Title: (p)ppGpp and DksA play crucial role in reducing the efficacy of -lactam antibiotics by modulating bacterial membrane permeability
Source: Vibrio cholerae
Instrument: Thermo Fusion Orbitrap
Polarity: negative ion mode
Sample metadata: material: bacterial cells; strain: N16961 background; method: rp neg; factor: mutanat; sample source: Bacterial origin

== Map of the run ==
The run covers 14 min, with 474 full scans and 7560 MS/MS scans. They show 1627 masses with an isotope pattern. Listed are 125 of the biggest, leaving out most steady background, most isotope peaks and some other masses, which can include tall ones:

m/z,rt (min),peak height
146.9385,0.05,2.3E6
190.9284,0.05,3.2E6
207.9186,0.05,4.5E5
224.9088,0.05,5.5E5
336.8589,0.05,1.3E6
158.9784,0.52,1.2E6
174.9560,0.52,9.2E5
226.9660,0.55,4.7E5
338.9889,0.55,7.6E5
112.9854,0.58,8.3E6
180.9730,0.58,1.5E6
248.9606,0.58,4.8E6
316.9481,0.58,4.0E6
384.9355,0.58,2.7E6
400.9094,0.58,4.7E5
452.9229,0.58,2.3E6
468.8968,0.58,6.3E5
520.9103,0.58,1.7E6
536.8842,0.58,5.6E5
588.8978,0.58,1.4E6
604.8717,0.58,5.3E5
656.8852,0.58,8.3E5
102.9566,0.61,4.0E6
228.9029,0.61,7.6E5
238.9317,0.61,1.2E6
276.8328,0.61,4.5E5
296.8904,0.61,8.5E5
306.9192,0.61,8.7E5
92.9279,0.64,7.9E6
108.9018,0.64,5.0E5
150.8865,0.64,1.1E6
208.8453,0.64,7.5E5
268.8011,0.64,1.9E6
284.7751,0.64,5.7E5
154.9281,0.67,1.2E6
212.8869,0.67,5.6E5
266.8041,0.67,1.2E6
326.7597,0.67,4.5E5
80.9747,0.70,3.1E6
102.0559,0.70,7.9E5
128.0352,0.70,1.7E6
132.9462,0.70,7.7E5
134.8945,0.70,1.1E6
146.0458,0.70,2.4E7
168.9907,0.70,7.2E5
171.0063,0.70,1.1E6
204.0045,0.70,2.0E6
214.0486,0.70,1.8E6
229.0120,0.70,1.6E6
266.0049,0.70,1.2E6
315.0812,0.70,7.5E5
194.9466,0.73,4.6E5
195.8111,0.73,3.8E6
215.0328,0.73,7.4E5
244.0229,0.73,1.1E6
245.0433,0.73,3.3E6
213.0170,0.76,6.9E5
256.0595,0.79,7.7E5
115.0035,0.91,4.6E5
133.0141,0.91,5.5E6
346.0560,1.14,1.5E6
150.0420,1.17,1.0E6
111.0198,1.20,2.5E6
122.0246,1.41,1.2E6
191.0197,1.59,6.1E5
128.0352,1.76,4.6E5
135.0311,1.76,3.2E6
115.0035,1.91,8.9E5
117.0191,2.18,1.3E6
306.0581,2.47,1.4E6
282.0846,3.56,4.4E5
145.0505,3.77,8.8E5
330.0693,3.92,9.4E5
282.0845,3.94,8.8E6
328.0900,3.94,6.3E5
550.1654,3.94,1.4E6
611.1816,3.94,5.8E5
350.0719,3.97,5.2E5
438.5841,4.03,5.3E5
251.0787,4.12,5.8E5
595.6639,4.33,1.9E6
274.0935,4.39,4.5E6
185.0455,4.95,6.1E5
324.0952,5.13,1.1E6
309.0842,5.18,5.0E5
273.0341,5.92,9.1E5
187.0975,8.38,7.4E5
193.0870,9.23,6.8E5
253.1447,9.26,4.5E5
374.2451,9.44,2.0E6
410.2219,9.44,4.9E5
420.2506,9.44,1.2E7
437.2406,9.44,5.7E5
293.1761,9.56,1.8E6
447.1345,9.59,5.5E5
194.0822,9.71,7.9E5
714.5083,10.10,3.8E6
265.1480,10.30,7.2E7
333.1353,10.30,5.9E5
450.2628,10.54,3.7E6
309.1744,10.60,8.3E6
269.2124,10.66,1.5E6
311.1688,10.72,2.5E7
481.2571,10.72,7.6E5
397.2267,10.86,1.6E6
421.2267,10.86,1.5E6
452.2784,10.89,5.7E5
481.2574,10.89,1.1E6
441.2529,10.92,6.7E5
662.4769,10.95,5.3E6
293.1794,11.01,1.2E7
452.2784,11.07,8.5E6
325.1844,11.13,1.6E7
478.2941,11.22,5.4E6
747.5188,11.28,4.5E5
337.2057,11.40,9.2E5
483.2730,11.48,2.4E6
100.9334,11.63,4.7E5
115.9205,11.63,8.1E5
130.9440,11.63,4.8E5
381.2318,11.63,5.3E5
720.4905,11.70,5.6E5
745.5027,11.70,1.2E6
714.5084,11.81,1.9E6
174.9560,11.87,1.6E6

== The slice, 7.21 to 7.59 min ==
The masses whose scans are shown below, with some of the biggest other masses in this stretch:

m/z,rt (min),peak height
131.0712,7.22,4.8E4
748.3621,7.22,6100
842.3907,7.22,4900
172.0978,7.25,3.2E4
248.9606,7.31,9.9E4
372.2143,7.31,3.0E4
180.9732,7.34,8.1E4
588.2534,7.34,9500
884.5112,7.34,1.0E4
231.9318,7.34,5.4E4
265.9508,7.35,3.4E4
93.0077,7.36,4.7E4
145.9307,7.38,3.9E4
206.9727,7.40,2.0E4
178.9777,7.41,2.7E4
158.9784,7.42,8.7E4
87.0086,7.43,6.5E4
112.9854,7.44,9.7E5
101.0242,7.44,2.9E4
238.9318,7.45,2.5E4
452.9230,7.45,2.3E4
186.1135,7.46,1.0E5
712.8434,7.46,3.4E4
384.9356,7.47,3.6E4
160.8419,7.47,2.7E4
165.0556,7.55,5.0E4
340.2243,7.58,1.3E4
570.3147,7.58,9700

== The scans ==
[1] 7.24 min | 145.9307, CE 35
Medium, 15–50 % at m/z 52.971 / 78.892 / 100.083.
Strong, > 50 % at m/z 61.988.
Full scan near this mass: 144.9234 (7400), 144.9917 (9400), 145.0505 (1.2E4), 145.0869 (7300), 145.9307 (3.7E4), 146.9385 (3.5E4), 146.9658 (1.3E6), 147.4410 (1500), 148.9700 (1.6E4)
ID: Reads as inorganic or metal-containing ion. Confidence 0.65.

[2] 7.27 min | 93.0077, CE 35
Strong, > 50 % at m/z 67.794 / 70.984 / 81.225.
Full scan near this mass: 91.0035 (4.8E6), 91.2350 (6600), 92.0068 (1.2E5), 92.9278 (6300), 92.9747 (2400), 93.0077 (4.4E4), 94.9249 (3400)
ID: Reads as inorganic or metal-containing ion. A better scan would help confirm this. Confidence 0.78.

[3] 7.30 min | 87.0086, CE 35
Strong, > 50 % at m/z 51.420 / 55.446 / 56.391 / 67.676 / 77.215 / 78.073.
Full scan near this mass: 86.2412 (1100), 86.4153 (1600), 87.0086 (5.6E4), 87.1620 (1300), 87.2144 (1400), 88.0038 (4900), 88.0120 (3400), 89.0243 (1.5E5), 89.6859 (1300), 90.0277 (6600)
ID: Best ion formula, uncertain: C3H3O3-. May be an in-source fragment. Much of the strong signal is not assigned to this ion.

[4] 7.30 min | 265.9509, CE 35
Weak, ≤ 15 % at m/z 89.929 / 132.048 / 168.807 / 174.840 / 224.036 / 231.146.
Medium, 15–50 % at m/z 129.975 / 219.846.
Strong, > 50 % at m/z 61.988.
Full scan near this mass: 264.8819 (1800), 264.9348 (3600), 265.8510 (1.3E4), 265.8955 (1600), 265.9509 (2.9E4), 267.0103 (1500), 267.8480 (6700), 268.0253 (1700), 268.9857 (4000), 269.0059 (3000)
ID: Likely salt cluster ion: C3H3NO9Na3-. Confidence 0.97.

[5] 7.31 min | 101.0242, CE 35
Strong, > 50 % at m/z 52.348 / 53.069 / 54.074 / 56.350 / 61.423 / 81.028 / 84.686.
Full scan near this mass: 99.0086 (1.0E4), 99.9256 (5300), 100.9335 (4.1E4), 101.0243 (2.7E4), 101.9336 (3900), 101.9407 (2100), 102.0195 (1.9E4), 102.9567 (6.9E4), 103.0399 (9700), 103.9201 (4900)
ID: Composition C4H5O3-; not identified further. A better scan would help confirm this. Much of the strong signal is not assigned to this ion. The spectrum may be mixed.

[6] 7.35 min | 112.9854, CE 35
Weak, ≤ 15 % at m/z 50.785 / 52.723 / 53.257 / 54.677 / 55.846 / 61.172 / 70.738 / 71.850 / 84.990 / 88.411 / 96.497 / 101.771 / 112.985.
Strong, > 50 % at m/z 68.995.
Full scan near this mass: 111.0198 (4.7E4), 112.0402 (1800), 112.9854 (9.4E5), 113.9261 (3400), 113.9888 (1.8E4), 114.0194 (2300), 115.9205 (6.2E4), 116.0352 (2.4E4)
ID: [M-H]- of C2HF3O2, probably Trifluoroacetic acid, O=C(O)C(F)(F)F. Confidence 0.81.
Possible structures for C2HF3O2 [M-H]- (probability): Trifluoroacetic acid, O=C(O)C(F)(F)F (0.81); none of these (0.19)
Fragment ions: 68.995 CF3- (loss of CO2); 112.985 C2F3O2- (precursor)

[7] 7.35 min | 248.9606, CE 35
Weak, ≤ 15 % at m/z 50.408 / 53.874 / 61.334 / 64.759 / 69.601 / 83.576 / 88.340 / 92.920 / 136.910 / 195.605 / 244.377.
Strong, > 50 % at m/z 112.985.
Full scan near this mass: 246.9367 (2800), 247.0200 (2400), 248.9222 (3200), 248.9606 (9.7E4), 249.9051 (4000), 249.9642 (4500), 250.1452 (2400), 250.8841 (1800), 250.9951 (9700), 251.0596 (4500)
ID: Reads as inorganic or metal-containing ion. A better scan would help confirm this. Confidence 0.78.

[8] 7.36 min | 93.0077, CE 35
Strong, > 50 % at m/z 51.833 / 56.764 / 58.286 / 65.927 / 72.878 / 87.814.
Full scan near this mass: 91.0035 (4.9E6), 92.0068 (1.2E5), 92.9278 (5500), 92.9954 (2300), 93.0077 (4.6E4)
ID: Reads as inorganic or metal-containing ion. A better scan would help confirm this. Confidence 0.78.

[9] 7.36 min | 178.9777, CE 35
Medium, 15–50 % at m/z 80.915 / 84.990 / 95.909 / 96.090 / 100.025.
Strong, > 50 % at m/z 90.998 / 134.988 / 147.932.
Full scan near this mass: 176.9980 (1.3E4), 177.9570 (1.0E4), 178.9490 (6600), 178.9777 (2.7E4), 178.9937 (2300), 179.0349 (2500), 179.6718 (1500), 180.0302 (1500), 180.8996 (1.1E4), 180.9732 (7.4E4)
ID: Reads as inorganic or metal-containing ion. A better scan would help confirm this. Confidence 0.78.

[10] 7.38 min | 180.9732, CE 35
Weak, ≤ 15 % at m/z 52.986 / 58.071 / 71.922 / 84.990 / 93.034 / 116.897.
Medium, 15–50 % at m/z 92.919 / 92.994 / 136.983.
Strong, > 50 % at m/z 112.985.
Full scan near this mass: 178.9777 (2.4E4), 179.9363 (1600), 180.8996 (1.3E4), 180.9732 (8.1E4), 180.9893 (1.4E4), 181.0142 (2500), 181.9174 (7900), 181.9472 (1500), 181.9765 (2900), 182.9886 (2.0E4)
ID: [M-H+HCOONa]- of C2HF3O2, probably Trifluoroacetic acid, O=C(O)C(F)(F)F. This ion alone may not settle the call. Confidence 0.75.
Fragment ions: 84.990 CF3O- (loss of C2HNaO3); 112.985 C2F3O2- (loss of CHNaO2); 136.983 C2HF3NaO2- (loss of CO2)

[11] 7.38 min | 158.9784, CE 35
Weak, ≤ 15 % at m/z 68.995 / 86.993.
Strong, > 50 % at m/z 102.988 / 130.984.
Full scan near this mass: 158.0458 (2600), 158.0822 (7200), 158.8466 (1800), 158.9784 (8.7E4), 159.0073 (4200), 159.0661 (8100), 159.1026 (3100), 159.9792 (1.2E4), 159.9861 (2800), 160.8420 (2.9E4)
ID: Likely magnesium adduct ion: MgC3H3O6-. Confidence 0.86.

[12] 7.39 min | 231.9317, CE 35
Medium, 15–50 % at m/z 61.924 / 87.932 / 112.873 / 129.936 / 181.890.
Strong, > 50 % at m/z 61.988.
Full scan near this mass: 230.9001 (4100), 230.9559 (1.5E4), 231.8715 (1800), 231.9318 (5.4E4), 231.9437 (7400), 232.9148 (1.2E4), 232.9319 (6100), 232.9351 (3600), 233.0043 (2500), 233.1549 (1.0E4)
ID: Reads as inorganic or metal-containing ion. Confidence 0.65.

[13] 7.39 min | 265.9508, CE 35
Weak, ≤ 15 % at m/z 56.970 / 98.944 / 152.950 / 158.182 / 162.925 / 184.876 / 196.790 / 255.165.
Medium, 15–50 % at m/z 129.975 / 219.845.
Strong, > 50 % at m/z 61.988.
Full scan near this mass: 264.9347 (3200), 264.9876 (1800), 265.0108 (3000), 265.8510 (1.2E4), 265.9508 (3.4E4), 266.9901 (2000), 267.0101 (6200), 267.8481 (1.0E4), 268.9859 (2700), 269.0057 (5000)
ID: Likely salt cluster ion: C3H3NO9Na3-. Confidence 0.97.

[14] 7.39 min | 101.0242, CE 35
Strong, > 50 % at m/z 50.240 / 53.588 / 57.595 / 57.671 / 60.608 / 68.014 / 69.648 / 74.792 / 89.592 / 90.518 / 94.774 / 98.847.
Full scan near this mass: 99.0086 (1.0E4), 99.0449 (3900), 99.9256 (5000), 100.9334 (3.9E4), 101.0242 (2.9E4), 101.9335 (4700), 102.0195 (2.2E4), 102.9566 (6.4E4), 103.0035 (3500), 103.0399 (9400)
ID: Composition C4H5O3-; not identified further. A better scan would help confirm this. Much of the strong signal is not assigned to this ion. The spectrum may be mixed.

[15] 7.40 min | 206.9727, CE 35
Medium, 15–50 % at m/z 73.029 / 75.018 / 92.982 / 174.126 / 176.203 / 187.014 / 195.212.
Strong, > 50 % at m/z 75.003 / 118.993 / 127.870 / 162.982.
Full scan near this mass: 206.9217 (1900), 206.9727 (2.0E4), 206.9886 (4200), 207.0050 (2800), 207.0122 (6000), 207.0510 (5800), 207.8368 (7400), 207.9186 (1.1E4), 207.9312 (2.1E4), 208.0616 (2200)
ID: Reads as inorganic or metal-containing ion. A better scan would help confirm this. Confidence 0.78. The spectrum may be mixed.

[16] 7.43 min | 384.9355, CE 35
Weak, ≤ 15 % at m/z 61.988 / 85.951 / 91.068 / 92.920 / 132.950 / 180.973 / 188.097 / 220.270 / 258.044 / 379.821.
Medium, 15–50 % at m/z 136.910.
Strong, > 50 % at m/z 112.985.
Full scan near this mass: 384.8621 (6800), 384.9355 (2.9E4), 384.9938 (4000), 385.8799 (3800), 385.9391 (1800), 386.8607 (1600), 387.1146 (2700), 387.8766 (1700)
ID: Likely salt cluster ion: C6O6F9Na2-. Confidence 0.94.

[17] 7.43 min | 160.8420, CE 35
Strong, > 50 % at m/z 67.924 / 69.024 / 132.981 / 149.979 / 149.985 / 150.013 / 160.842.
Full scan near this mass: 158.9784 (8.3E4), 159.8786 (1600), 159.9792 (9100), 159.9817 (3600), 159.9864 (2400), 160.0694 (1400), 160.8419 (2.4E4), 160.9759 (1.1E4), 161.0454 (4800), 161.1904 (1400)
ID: Reads as inorganic or metal-containing ion. Confidence 0.80.

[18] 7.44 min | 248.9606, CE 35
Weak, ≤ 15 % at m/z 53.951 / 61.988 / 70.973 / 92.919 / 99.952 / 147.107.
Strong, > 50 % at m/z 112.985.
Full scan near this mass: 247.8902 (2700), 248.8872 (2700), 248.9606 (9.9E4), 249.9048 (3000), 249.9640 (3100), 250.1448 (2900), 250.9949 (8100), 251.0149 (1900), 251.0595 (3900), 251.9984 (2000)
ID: Reads as inorganic or metal-containing ion. Confidence 0.65.

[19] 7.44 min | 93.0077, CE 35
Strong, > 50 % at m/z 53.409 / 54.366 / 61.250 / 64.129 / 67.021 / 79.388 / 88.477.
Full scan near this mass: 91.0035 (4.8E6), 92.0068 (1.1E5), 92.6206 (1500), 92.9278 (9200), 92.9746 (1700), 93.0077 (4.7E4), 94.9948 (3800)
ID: Reads as inorganic or metal-containing ion. A better scan would help confirm this. Confidence 0.78.

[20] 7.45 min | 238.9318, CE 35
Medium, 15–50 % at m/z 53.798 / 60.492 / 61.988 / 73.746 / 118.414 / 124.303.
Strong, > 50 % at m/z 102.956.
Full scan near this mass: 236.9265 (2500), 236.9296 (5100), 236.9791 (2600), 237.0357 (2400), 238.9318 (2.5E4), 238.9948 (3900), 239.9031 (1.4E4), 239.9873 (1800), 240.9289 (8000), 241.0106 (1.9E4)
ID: Reads as inorganic or metal-containing ion. A better scan would help confirm this. Confidence 0.78.

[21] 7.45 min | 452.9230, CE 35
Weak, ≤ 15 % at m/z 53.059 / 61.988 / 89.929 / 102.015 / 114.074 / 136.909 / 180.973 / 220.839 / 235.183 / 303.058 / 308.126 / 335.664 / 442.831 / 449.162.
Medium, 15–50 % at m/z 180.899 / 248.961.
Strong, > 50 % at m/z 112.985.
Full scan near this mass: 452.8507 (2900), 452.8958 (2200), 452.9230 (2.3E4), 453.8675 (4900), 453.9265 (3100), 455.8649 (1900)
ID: Reads as inorganic or metal-containing ion. Confidence 0.80.

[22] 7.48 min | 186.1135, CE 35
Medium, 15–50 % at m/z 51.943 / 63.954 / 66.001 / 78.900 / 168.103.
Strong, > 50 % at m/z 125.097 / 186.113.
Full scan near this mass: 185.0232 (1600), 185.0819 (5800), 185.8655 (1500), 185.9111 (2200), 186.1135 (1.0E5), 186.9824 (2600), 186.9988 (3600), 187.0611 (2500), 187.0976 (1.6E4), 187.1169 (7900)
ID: C9H16NO3-; most likely C9H17NO3 as [M-H]-. No structure assigned. Confidence 0.82.
Fragment ions: 125.097 C8H13O- (loss of CH3NO2); 168.103 C9H14NO2- (loss of H2O); 186.113 C9H16NO3- (precursor)

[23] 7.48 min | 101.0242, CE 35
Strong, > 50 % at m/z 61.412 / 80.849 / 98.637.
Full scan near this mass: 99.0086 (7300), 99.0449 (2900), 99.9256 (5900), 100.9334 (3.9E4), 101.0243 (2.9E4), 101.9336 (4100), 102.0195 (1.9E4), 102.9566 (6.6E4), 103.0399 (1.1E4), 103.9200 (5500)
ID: Best ion formula, uncertain: C4H5O3-. A better scan would help confirm this. Much of the strong signal is not assigned to this ion. The spectrum may be mixed.

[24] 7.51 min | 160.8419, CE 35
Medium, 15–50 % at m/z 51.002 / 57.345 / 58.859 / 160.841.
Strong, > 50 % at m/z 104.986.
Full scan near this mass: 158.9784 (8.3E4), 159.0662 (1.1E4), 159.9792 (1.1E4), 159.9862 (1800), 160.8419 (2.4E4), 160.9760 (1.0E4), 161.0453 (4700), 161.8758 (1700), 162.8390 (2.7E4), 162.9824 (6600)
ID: Reads as inorganic or metal-containing ion. A better scan would help confirm this. Confidence 0.78.

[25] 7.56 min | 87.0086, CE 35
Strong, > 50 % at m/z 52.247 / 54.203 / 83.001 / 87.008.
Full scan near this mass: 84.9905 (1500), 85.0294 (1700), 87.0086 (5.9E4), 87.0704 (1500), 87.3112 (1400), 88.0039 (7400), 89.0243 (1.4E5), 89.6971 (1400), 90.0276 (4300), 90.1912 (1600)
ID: Composition C3H3O3-; not identified further. May be an in-source fragment. Much of the strong signal is not assigned to this ion.

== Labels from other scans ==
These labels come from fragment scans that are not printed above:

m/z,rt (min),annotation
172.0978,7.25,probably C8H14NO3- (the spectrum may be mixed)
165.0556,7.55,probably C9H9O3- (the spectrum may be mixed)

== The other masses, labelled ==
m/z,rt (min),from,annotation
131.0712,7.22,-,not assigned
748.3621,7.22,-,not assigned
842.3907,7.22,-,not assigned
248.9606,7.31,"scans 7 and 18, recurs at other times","probably an inorganic or metal-containing ion (perhaps background, or a peak's tail)"
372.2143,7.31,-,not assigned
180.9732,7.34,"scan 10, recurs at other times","likely Trifluoroacetic acid, C2HF3O2 [M-H+HCOONa]-, usually a lab contaminant (perhaps background, or a peak's tail)"
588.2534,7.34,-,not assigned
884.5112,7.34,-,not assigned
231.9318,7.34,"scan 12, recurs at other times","probably an inorganic or metal-containing ion (perhaps background, or a peak's tail)"
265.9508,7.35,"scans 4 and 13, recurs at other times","probably a salt cluster ion (perhaps background, or a peak's tail)"
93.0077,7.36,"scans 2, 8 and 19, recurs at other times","probably an inorganic or metal-containing ion (perhaps background, or a peak's tail)"
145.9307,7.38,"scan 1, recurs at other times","probably an inorganic or metal-containing ion (perhaps background, or a peak's tail)"
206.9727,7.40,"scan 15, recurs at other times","probably an inorganic or metal-containing ion (perhaps background, or a peak's tail)"
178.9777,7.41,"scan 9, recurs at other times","probably an inorganic or metal-containing ion (perhaps background, or a peak's tail)"
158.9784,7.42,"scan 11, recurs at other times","probably a magnesium adduct ion (perhaps background, or a peak's tail)"
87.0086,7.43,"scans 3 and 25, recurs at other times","tentatively C3H3O3- (the spectrum may be mixed) (perhaps background, or a peak's tail)"
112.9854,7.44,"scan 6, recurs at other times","likely Trifluoroacetic acid, C2HF3O2 [M-H]-, usually a lab contaminant (perhaps background, or a peak's tail)"
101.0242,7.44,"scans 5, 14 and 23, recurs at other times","probably C4H5O3- (the spectrum may be mixed) (perhaps background, or a peak's tail)"
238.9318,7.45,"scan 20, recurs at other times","probably an inorganic or metal-containing ion (perhaps background, or a peak's tail)"
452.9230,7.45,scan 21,probably an inorganic or metal-containing ion
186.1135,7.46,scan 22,probably C9H17NO3 [M-H]-
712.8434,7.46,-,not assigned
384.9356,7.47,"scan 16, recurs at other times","probably a salt cluster ion (perhaps background, or a peak's tail)"
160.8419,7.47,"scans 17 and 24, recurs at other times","probably an inorganic or metal-containing ion (perhaps background, or a peak's tail)"
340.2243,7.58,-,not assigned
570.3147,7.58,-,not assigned